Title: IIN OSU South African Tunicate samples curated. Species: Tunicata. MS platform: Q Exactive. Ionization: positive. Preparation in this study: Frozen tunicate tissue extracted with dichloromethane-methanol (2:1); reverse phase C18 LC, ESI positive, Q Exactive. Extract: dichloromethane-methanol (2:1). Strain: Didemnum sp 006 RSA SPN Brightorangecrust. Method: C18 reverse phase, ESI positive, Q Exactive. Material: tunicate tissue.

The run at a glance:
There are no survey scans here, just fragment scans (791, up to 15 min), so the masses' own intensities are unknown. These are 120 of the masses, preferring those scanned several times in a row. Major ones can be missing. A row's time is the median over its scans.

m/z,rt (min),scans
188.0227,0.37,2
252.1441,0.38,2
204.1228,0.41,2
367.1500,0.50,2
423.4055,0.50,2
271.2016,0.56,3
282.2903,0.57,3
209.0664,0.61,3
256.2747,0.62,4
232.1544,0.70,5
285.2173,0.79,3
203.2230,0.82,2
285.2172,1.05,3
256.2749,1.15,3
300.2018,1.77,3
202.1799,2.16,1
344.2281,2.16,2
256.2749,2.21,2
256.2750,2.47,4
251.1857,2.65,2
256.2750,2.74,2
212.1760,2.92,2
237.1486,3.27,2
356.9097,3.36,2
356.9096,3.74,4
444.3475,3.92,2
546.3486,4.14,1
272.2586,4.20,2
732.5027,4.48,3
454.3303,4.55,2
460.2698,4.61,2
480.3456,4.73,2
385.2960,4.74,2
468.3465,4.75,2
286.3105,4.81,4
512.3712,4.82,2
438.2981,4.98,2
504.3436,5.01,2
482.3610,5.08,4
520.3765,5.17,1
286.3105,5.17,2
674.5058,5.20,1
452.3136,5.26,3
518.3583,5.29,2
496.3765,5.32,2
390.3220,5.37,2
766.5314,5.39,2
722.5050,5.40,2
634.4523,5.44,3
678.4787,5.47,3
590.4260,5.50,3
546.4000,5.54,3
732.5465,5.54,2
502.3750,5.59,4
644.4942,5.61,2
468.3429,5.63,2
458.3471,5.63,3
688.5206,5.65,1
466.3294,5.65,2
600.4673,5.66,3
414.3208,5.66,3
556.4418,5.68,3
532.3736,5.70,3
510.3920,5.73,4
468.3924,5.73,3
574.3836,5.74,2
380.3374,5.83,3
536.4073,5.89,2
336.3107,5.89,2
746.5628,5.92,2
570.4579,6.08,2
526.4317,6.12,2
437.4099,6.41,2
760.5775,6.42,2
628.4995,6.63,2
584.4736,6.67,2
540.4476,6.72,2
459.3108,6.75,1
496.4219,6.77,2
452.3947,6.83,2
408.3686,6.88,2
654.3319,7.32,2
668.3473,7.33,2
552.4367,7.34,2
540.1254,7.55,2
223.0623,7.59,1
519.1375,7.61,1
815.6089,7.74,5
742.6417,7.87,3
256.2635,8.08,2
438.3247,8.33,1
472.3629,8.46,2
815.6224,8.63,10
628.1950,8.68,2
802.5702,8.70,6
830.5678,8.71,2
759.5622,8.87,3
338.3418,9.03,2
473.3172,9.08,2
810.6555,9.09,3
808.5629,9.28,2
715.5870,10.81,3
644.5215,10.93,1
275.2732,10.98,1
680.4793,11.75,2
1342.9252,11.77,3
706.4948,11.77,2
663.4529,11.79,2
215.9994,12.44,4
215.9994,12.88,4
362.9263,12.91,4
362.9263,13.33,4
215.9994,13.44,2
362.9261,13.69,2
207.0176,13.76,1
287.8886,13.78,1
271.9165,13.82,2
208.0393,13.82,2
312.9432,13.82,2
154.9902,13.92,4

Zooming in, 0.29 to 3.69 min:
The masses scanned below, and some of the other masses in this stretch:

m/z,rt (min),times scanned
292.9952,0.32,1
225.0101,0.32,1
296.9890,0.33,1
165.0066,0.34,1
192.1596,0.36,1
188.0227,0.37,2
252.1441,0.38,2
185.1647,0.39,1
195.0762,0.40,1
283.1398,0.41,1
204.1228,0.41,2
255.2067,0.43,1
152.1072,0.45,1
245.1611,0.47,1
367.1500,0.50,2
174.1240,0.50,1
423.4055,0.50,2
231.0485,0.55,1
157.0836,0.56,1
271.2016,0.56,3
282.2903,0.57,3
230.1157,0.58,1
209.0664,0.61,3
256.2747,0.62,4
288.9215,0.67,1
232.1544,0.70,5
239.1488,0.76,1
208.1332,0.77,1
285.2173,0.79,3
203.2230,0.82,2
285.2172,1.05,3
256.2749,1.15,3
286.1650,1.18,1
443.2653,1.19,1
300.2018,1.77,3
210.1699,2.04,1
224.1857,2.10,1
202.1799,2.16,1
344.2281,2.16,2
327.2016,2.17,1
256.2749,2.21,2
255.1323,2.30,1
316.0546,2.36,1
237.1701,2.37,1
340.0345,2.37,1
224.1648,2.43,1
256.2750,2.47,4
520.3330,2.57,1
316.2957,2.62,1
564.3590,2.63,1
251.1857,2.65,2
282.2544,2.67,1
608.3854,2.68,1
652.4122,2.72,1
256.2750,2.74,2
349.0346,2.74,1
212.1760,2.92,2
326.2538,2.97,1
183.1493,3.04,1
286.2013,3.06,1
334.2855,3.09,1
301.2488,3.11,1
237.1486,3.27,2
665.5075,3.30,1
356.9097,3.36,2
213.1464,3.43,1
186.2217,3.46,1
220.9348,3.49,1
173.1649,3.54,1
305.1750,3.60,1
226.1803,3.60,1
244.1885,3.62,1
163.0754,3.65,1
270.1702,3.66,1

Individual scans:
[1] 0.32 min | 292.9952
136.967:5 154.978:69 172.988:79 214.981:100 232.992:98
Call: Best ion formula, uncertain: C8H11KN2NaO4S+. This ion alone may not settle the call.

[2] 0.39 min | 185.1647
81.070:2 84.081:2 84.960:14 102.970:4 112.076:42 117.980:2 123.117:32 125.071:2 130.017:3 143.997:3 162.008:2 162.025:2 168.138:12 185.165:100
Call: The ion is C10H21N2O+. Confidence 0.96.
Assigned peaks: 185.165 C10H21N2O+ (precursor) | 168.138 C10H18NO+ | 123.117 C9H15+ | 112.076 C6H10NO+ | 84.081 C5H10N+ | 81.070 C6H9+

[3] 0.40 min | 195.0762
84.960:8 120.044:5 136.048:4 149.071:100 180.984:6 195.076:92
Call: Ion C9H11N2O3+, likely [M+H]+ of C9H10N2O3; structure open. Confidence 0.89.
Structure candidates for C9H10N2O3 [M+H]+, most likely first: 2-[(6-methylpyridine-3-carbonyl)amino]acetic acid, Cc1ccc(C(=O)NCC(=O)O)cn1 (in silico): 0.14 | 2-[(5-methylpyridine-3-carbonyl)amino]acetic acid, Cc1cncc(C(=O)NCC(=O)O)c1: 0.12 | other: 0.74
Assigned peaks: 195.076 C9H11N2O3+ (precursor) | 149.071 C8H9N2O+ | 120.044 C7H6NO+

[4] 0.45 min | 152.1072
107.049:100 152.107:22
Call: The ion is C9H14NO+. Confidence 1.00.
Assigned peaks: 152.107 C9H14NO+ (precursor) | 107.049 C7H7O+

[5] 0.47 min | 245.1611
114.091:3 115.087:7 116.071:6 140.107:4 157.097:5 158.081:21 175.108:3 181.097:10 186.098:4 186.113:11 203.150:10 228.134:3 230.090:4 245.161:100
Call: Ion C10H21N4O3+, likely [M+H]+ of C10H20N4O3; structure open. Confidence 0.95. Class: Carboxylic acids and derivatives.
Structure candidates for C10H20N4O3 [M+H]+, most likely first: CC(=O)NC(CCCNC(=N)N(C)C)C(=O)O (in silico): 0.11 | CCNC(N)=NCCCC(NC(C)=O)C(=O)O: 0.07 | CN=C(NC)NCCCC(NC(C)=O)C(=O)O (in silico): 0.04 | other: 0.78
Assigned peaks: 245.161 C10H21N4O3+ (precursor) | 228.134 C10H18N3O3+ | 203.150 C8H19N4O2+ | 186.113 C9H16NO3+ | 181.097 C9H13N2O2+ | 175.108 C7H15N2O3+ | 158.081 C7H12NO3+ | 157.097 C7H13N2O2+ | 140.107 C8H14NO+ | 116.071 C5H10NO2+ | 115.087 C5H11N2O+ | 114.091 C6H12NO+

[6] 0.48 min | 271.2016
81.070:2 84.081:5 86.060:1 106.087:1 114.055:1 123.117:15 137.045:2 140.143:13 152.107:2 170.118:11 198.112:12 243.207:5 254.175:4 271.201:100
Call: Ion C14H27N2O3+, likely [M+H]+ of C14H26N2O3; structure open. Confidence 0.95.
Structure candidates for C14H26N2O3 [M+H]+, most likely first: CC1(C)CC(N(C=O)CCCC(=O)O)CC(C)(C)N1 (in silico): 0.16 | CC1(C)CC(NC(=O)CCCC(=O)O)CC(C)(C)N1: 0.05 | other: 0.79
Assigned peaks: 271.201 C14H27N2O3+ (precursor) | 254.175 C14H24NO3+ | 243.207 C13H27N2O2+ | 198.112 C10H16NO3+ | 170.118 C9H16NO2+ | 152.107 C9H14NO+ | 140.143 C9H18N+ | 123.117 C9H15+ | 114.055 C5H8NO2+ | 86.060 C4H8NO+ | 84.081 C5H10N+ | 81.070 C6H9+

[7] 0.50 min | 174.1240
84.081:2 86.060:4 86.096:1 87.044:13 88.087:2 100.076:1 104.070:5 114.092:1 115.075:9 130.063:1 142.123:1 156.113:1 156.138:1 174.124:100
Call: Ion C7H16N3O2+, likely [M+H]+ of C7H15N3O2; structure open. Confidence 0.93.
Structure candidates for C7H15N3O2 [M+H]+, most likely first: CN=C(NC)NCCCC(=O)O (in silico): 0.16 | other: 0.84
Assigned peaks: 174.124 C7H16N3O2+ (precursor) | 156.113 C7H14N3O+ | 115.075 C6H11O2+ | 114.092 C6H12NO+ | 104.070 C4H10NO2+ | 100.076 C5H10NO+ | 88.087 C3H10N3+ | 87.044 C4H7O2+ | 86.096 C5H12N+ | 86.060 C4H8NO+ | 84.081 C5H10N+

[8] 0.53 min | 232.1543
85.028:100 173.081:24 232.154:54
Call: [M+H]+ of CAR 4:0, C11H21NO4 (rule-based lipid annotation).
Assigned peaks: 232.154 C11H22NO4+ (precursor) | 173.081 C8H13O4+ | 85.028 C4H5O2+

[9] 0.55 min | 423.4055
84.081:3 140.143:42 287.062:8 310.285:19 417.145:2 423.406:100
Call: Ion C25H51N4O+, likely [M+H]+ of C25H50N4O; structure open. Confidence 0.98.
Structure candidates for C25H50N4O [M+H]+, most likely first: CC1(C)CC(NCCCCCCN(C=O)C2CC(C)(C)NC(C)(C)C2)CC(C)(C)N1: 0.06 | 2,7-bis[(2,2,6,6-tetramethylpiperidin-4-yl)amino]heptanal, CC1(C)CC(NCCCCCC(C=O)NC2CC(C)(C)NC(C)(C)C2)CC(C)(C)N1: 0.05 | other: 0.89
Assigned peaks: 423.406 C25H51N4O+ (precursor) | 310.285 C18H36N3O+ | 140.143 C9H18N+ | 84.081 C5H10N+

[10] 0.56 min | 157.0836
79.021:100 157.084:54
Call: Best ion formula, uncertain: C6H14NaO3+. This ion alone may not settle the call. Some main peaks are unassigned, so the spectrum may be mixed.

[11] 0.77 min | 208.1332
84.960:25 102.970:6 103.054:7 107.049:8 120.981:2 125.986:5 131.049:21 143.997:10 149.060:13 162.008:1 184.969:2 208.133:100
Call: The ion is C12H18NO2+. Confidence 0.93.
Assigned peaks: 208.133 C12H18NO2+ (precursor) | 149.060 C9H9O2+ | 131.049 C9H7O+ | 107.049 C7H7O+ | 103.054 C8H7+

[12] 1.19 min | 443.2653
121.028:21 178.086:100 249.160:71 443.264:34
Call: Ion C24H35N4O4+, likely [M+H]+ of C24H34N4O4; structure open. Confidence 1.00.
Structure candidates for C24H34N4O4 [M+H]+, most likely first: O=C(NCCCNCCCCNCCCNC(=O)c1ccccc1O)c1ccccc1O: 0.23 | O=C(NCCCNCCCCNCCCNC(=O)c1ccc(O)cc1)c1ccc(O)cc1 (in silico): 0.09 | other: 0.68
Assigned peaks: 443.264 C24H35N4O4+ (precursor) | 249.160 C14H21N2O2+ | 178.086 C10H12NO2+ | 121.028 C7H5O2+

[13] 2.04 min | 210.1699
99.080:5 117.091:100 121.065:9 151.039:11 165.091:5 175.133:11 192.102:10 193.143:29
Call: Ion C9H24NO4+, likely [M+NH4]+ of C9H20O4; structure open. Confidence 0.96.
Structure candidates for C9H20O4 [M+NH4]+, most likely first: 1-[2-(2-hydroxypropoxy)propoxy]propan-2-ol, CC(O)COCC(C)OCC(C)O: 0.12 | 3-[3-(3-hydroxypropoxy)propoxy]propan-1-ol, OCCCOCCCOCCCO: 0.08 | other: 0.80
Assigned peaks: 193.143 C9H21O4+ | 175.133 C9H19O3+ | 117.091 C6H13O2+ | 99.080 C6H11O+

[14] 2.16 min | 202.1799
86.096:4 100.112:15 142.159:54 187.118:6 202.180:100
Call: Ion C11H24NO2+, likely [M+H]+ of C11H23NO2; structure open. Confidence 0.97. Class: Carboxylic acids and derivatives.
Assigned peaks: 202.180 C11H24NO2+ (precursor) | 142.159 C9H20N+ | 100.112 C6H14N+ | 86.096 C5H12N+

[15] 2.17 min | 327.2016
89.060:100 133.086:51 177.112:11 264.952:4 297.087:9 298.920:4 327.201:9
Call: [M+H]+ of C14H30O8: heptaethylene glycol, OCCOCCOCCOCCOCCOCCOCCO. Confidence 0.96.
Structure candidates for C14H30O8 [M+H]+, most likely first: heptaethylene glycol, OCCOCCOCCOCCOCCOCCOCCO: 0.96 | other: 0.04
Assigned peaks: 327.201 C14H31O8+ (precursor) | 177.112 C8H17O4+ from *CCOCCOCCOCCO | 133.086 C6H13O3+ from *CCOCCOCCO | 89.060 C4H9O2+ from *CCOCCO

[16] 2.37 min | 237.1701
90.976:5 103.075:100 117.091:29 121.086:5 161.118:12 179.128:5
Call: Ion C11H25O5+, likely [M+H]+ of C11H24O5; structure open. Confidence 0.98.
Structure candidates for C11H24O5 [M+H]+, most likely first: CC(O)COC(C)COC(C)COCCO: 0.29 | CC(CO)OCC(C)OCC(C)OCCO (in silico): 0.06 | other: 0.65
Assigned peaks: 179.128 C8H19O4+ | 161.118 C8H17O3+ | 121.086 C5H13O3+ | 117.091 C6H13O2+ | 103.075 C5H11O2+

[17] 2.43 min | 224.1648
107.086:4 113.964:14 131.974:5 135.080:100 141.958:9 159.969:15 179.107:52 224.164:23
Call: The ion is C13H22NO2+. Confidence 0.99.
Assigned peaks: 224.164 C13H22NO2+ (precursor) | 179.107 C11H15O2+ | 135.080 C9H11O+ | 107.086 C8H11+

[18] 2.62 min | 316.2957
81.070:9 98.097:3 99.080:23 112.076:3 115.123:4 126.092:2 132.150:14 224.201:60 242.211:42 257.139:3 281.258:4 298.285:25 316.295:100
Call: Ion C17H38N3O2+, likely [M+H]+ of C17H37N3O2; structure open. Confidence 0.83.
Assigned peaks: 316.295 C17H38N3O2+ (precursor) | 298.285 C17H36N3O+ | 281.258 C17H33N2O+ | 242.211 C14H28NO2+ | 224.201 C14H26NO+ | 132.150 C6H18N3+ | 126.092 C7H12NO+ | 115.123 C6H15N2+ | 112.076 C6H10NO+ | 99.080 C6H11O+ | 98.097 C6H12N+ | 81.070 C6H9+

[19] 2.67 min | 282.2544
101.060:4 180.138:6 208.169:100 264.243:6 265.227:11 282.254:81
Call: Ion C16H32N3O+, likely [M+H]+ of C16H31N3O; structure open. Confidence 0.82.
Assigned peaks: 282.254 C16H32N3O+ (precursor) | 265.227 C16H29N2O+ | 264.243 C16H30N3+ | 208.169 C13H22NO+ | 180.138 C11H18NO+

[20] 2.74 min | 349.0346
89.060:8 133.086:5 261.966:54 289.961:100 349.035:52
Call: Reads as inorganic or metal-containing ion. Confidence 0.65.

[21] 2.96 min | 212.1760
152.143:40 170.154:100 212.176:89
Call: Ion C11H22N3O+, likely [M+H]+ of C11H21N3O; structure open. Confidence 0.82.
Assigned peaks: 212.176 C11H22N3O+ (precursor) | 170.154 C10H20NO+ | 152.143 C10H18N+

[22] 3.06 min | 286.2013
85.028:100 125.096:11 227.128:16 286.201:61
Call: The ion is C15H28NO4+. Confidence 1.00. Class: Fatty Acyls.
Assigned peaks: 286.201 C15H28NO4+ (precursor) | 227.128 C12H19O4+ | 125.096 C8H13O+ | 85.028 C4H5O2+

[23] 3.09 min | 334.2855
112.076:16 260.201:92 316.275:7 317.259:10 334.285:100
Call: The ion is C20H36N3O+. Confidence 0.97.
Assigned peaks: 334.285 C20H36N3O+ (precursor) | 317.259 C20H33N2O+ | 316.275 C20H34N3+ | 260.201 C17H26NO+ | 112.076 C6H10NO+

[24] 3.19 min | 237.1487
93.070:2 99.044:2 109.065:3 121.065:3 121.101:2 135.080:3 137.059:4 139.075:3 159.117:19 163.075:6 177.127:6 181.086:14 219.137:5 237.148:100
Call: The ion is C14H21O3+. Confidence 1.00.
Assigned peaks: 237.148 C14H21O3+ (precursor) | 219.137 C14H19O2+ | 181.086 C10H13O3+ | 177.127 C12H17O+ | 163.075 C10H11O2+ | 159.117 C12H15+ | 139.075 C8H11O2+ | 137.059 C8H9O2+ | 135.080 C9H11O+ | 121.101 C9H13+ | 121.065 C8H9O+ | 109.065 C7H9O+ | 99.044 C5H7O2+ | 93.070 C7H9+

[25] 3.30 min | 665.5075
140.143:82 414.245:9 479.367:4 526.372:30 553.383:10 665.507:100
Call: Ranked ion formulas (unconfirmed): C36H70N2NaO7+, score 0.09. Small ions: 140.143 C9H18N+.

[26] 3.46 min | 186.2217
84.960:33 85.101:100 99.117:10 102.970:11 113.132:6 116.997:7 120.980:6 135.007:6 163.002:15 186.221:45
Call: The ion is C12H28N+. Confidence 0.99.
Assigned peaks: 186.221 C12H28N+ (precursor) | 113.132 C8H17+ | 99.117 C7H15+ | 85.101 C6H13+

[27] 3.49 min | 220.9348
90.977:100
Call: Reads as inorganic or metal-containing ion. This scan alone may not settle the call. Confidence 0.78.

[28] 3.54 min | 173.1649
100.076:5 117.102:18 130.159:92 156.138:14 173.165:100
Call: Ion C9H21N2O+, likely [M+H]+ of C9H20N2O; structure open. Confidence 0.99. Class: Organic carbonic acids and derivatives.
Structure candidates for C9H20N2O [M+H]+, most likely first: 1,1-dibutylurea, CCCCN(CCCC)C(N)=O: 0.46 | other: 0.54
Assigned peaks: 173.165 C9H21N2O+ (precursor) | 156.138 C9H18NO+ | 130.159 C8H20N+ | 117.102 C5H13N2O+ | 100.076 C5H10NO+

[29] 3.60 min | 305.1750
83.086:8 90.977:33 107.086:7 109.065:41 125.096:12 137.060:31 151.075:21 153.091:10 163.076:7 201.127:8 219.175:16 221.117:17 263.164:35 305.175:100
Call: The ion is C18H25O4+. Confidence 1.00.
Assigned peaks: 305.175 C18H25O4+ (precursor) | 263.164 C16H23O3+ | 221.117 C13H17O3+ | 219.175 C15H23O+ | 201.127 C14H17O+ | 163.076 C10H11O2+ | 153.091 C9H13O2+ | 151.075 C9H11O2+ | 137.060 C8H9O2+ | 125.096 C8H13O+ | 109.065 C7H9O+ | 107.086 C8H11+ | 83.086 C6H11+

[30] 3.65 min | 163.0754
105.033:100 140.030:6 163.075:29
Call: Ion C10H11O2+, likely [M+H]+ of C10H10O2; structure open. Confidence 0.93.
Structure candidates for C10H10O2 [M+H]+, most likely first: Allyl benzoate, C=CCOC(=O)c1ccccc1: 0.37 | Benzoylacetone, CC(=O)CC(=O)c1ccccc1: 0.20 | 1-(7-methoxycyclohepta-1,3,4,6-tetraen-1-yl)ethanone, COC1=CC=C=CC=C1C(C)=O: 0.14 | other: 0.29
Assigned peaks: 163.075 C10H11O2+ (precursor) | 105.033 C7H5O+

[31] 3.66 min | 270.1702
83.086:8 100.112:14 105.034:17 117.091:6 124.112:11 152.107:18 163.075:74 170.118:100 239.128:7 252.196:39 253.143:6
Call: The ion is C14H24NO4+. Confidence 0.99.
Assigned peaks: 253.143 C14H21O4+ | 239.128 C13H19O4+ | 170.118 C9H16NO2+ | 152.107 C9H14NO+ | 117.091 C6H13O2+ | 105.034 C7H5O+ | 83.086 C6H11+

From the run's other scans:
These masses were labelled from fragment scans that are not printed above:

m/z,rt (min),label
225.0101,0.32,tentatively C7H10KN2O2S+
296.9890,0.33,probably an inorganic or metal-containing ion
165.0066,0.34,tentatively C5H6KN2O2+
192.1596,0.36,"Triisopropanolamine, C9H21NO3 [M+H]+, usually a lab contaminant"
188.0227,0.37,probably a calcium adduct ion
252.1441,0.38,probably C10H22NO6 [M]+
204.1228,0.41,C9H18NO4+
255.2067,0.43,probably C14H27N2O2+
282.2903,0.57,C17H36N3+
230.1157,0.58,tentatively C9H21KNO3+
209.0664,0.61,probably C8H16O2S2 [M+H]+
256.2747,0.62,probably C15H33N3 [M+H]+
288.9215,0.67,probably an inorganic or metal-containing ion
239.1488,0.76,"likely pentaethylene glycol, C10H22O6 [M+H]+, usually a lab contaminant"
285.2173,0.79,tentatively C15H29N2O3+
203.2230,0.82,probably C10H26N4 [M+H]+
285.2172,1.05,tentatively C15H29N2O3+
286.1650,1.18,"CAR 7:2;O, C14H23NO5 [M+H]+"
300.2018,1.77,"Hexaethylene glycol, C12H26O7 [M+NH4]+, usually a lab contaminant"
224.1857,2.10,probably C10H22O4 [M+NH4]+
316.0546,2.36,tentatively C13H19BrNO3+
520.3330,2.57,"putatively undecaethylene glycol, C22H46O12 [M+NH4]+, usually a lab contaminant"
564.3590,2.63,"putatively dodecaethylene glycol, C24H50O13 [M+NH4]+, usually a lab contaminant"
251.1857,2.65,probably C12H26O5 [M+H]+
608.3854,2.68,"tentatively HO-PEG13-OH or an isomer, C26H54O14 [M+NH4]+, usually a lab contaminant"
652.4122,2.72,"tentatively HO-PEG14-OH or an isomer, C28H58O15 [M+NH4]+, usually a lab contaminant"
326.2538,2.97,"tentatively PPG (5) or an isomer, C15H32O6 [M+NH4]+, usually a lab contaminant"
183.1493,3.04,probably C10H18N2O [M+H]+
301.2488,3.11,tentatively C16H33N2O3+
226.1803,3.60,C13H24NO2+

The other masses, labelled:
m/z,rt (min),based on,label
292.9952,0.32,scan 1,tentatively C8H11KN2NaO4S+
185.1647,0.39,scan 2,C10H21N2O+
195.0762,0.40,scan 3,probably C9H10N2O3 [M+H]+
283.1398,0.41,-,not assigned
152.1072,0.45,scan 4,C9H14NO+
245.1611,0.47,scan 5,probably C10H20N4O3 [M+H]+
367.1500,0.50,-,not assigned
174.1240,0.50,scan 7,probably C7H15N3O2 [M+H]+
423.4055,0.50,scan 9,probably C25H50N4O [M+H]+
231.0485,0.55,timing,probably [M+Na]+ of the molecule that gives 209.0664 (C8H16O2S2)
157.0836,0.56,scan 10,tentatively C6H14NaO3+ (the spectrum may be mixed)
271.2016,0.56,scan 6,probably C14H26N2O3 [M+H]+
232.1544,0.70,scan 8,"CAR 4:0, C11H21NO4 [M+H]+"
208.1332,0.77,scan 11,C12H18NO2+
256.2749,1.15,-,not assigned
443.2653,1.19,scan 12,probably C24H34N4O4 [M+H]+
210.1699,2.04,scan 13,probably C9H20O4 [M+NH4]+
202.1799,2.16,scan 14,probably C11H23NO2 [M+H]+
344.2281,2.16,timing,"probably [M+NH4]+ of the molecule that gives 327.2016 (heptaethylene glycol), usually a lab contaminant"
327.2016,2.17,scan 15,"heptaethylene glycol, C14H30O8 [M+H]+, usually a lab contaminant"
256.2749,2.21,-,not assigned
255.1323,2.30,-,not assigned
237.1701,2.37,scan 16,probably C11H24O5 [M+H]+
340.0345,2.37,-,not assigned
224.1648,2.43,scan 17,C13H22NO2+
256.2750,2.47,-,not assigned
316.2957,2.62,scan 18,probably C17H37N3O2 [M+H]+
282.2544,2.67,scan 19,probably C16H31N3O [M+H]+
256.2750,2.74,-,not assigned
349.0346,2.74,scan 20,probably an inorganic or metal-containing ion
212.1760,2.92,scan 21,probably C11H21N3O [M+H]+
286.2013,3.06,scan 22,C15H28NO4+
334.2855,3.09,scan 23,C20H36N3O+
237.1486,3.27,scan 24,C14H21O3+
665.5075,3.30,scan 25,not assigned
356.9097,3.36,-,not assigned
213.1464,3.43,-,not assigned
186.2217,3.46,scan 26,C12H28N+
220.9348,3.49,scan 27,probably an inorganic or metal-containing ion
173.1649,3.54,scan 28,probably C9H20N2O [M+H]+
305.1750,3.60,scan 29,C18H25O4+
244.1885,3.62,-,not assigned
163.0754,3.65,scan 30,probably C10H10O2 [M+H]+
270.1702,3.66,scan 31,C14H24NO4+

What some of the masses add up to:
- At 0.61 min, 2 masses probably come from one molecule, C8H16O2S2: 209.0664 [M+H]+ and 231.0485 [M+Na]+.
- At 2.17 min, 2 masses probably come from one molecule, heptaethylene glycol (C14H30O8), usually a lab contaminant: 327.2016 [M+H]+ and 344.2281 [M+NH4]+.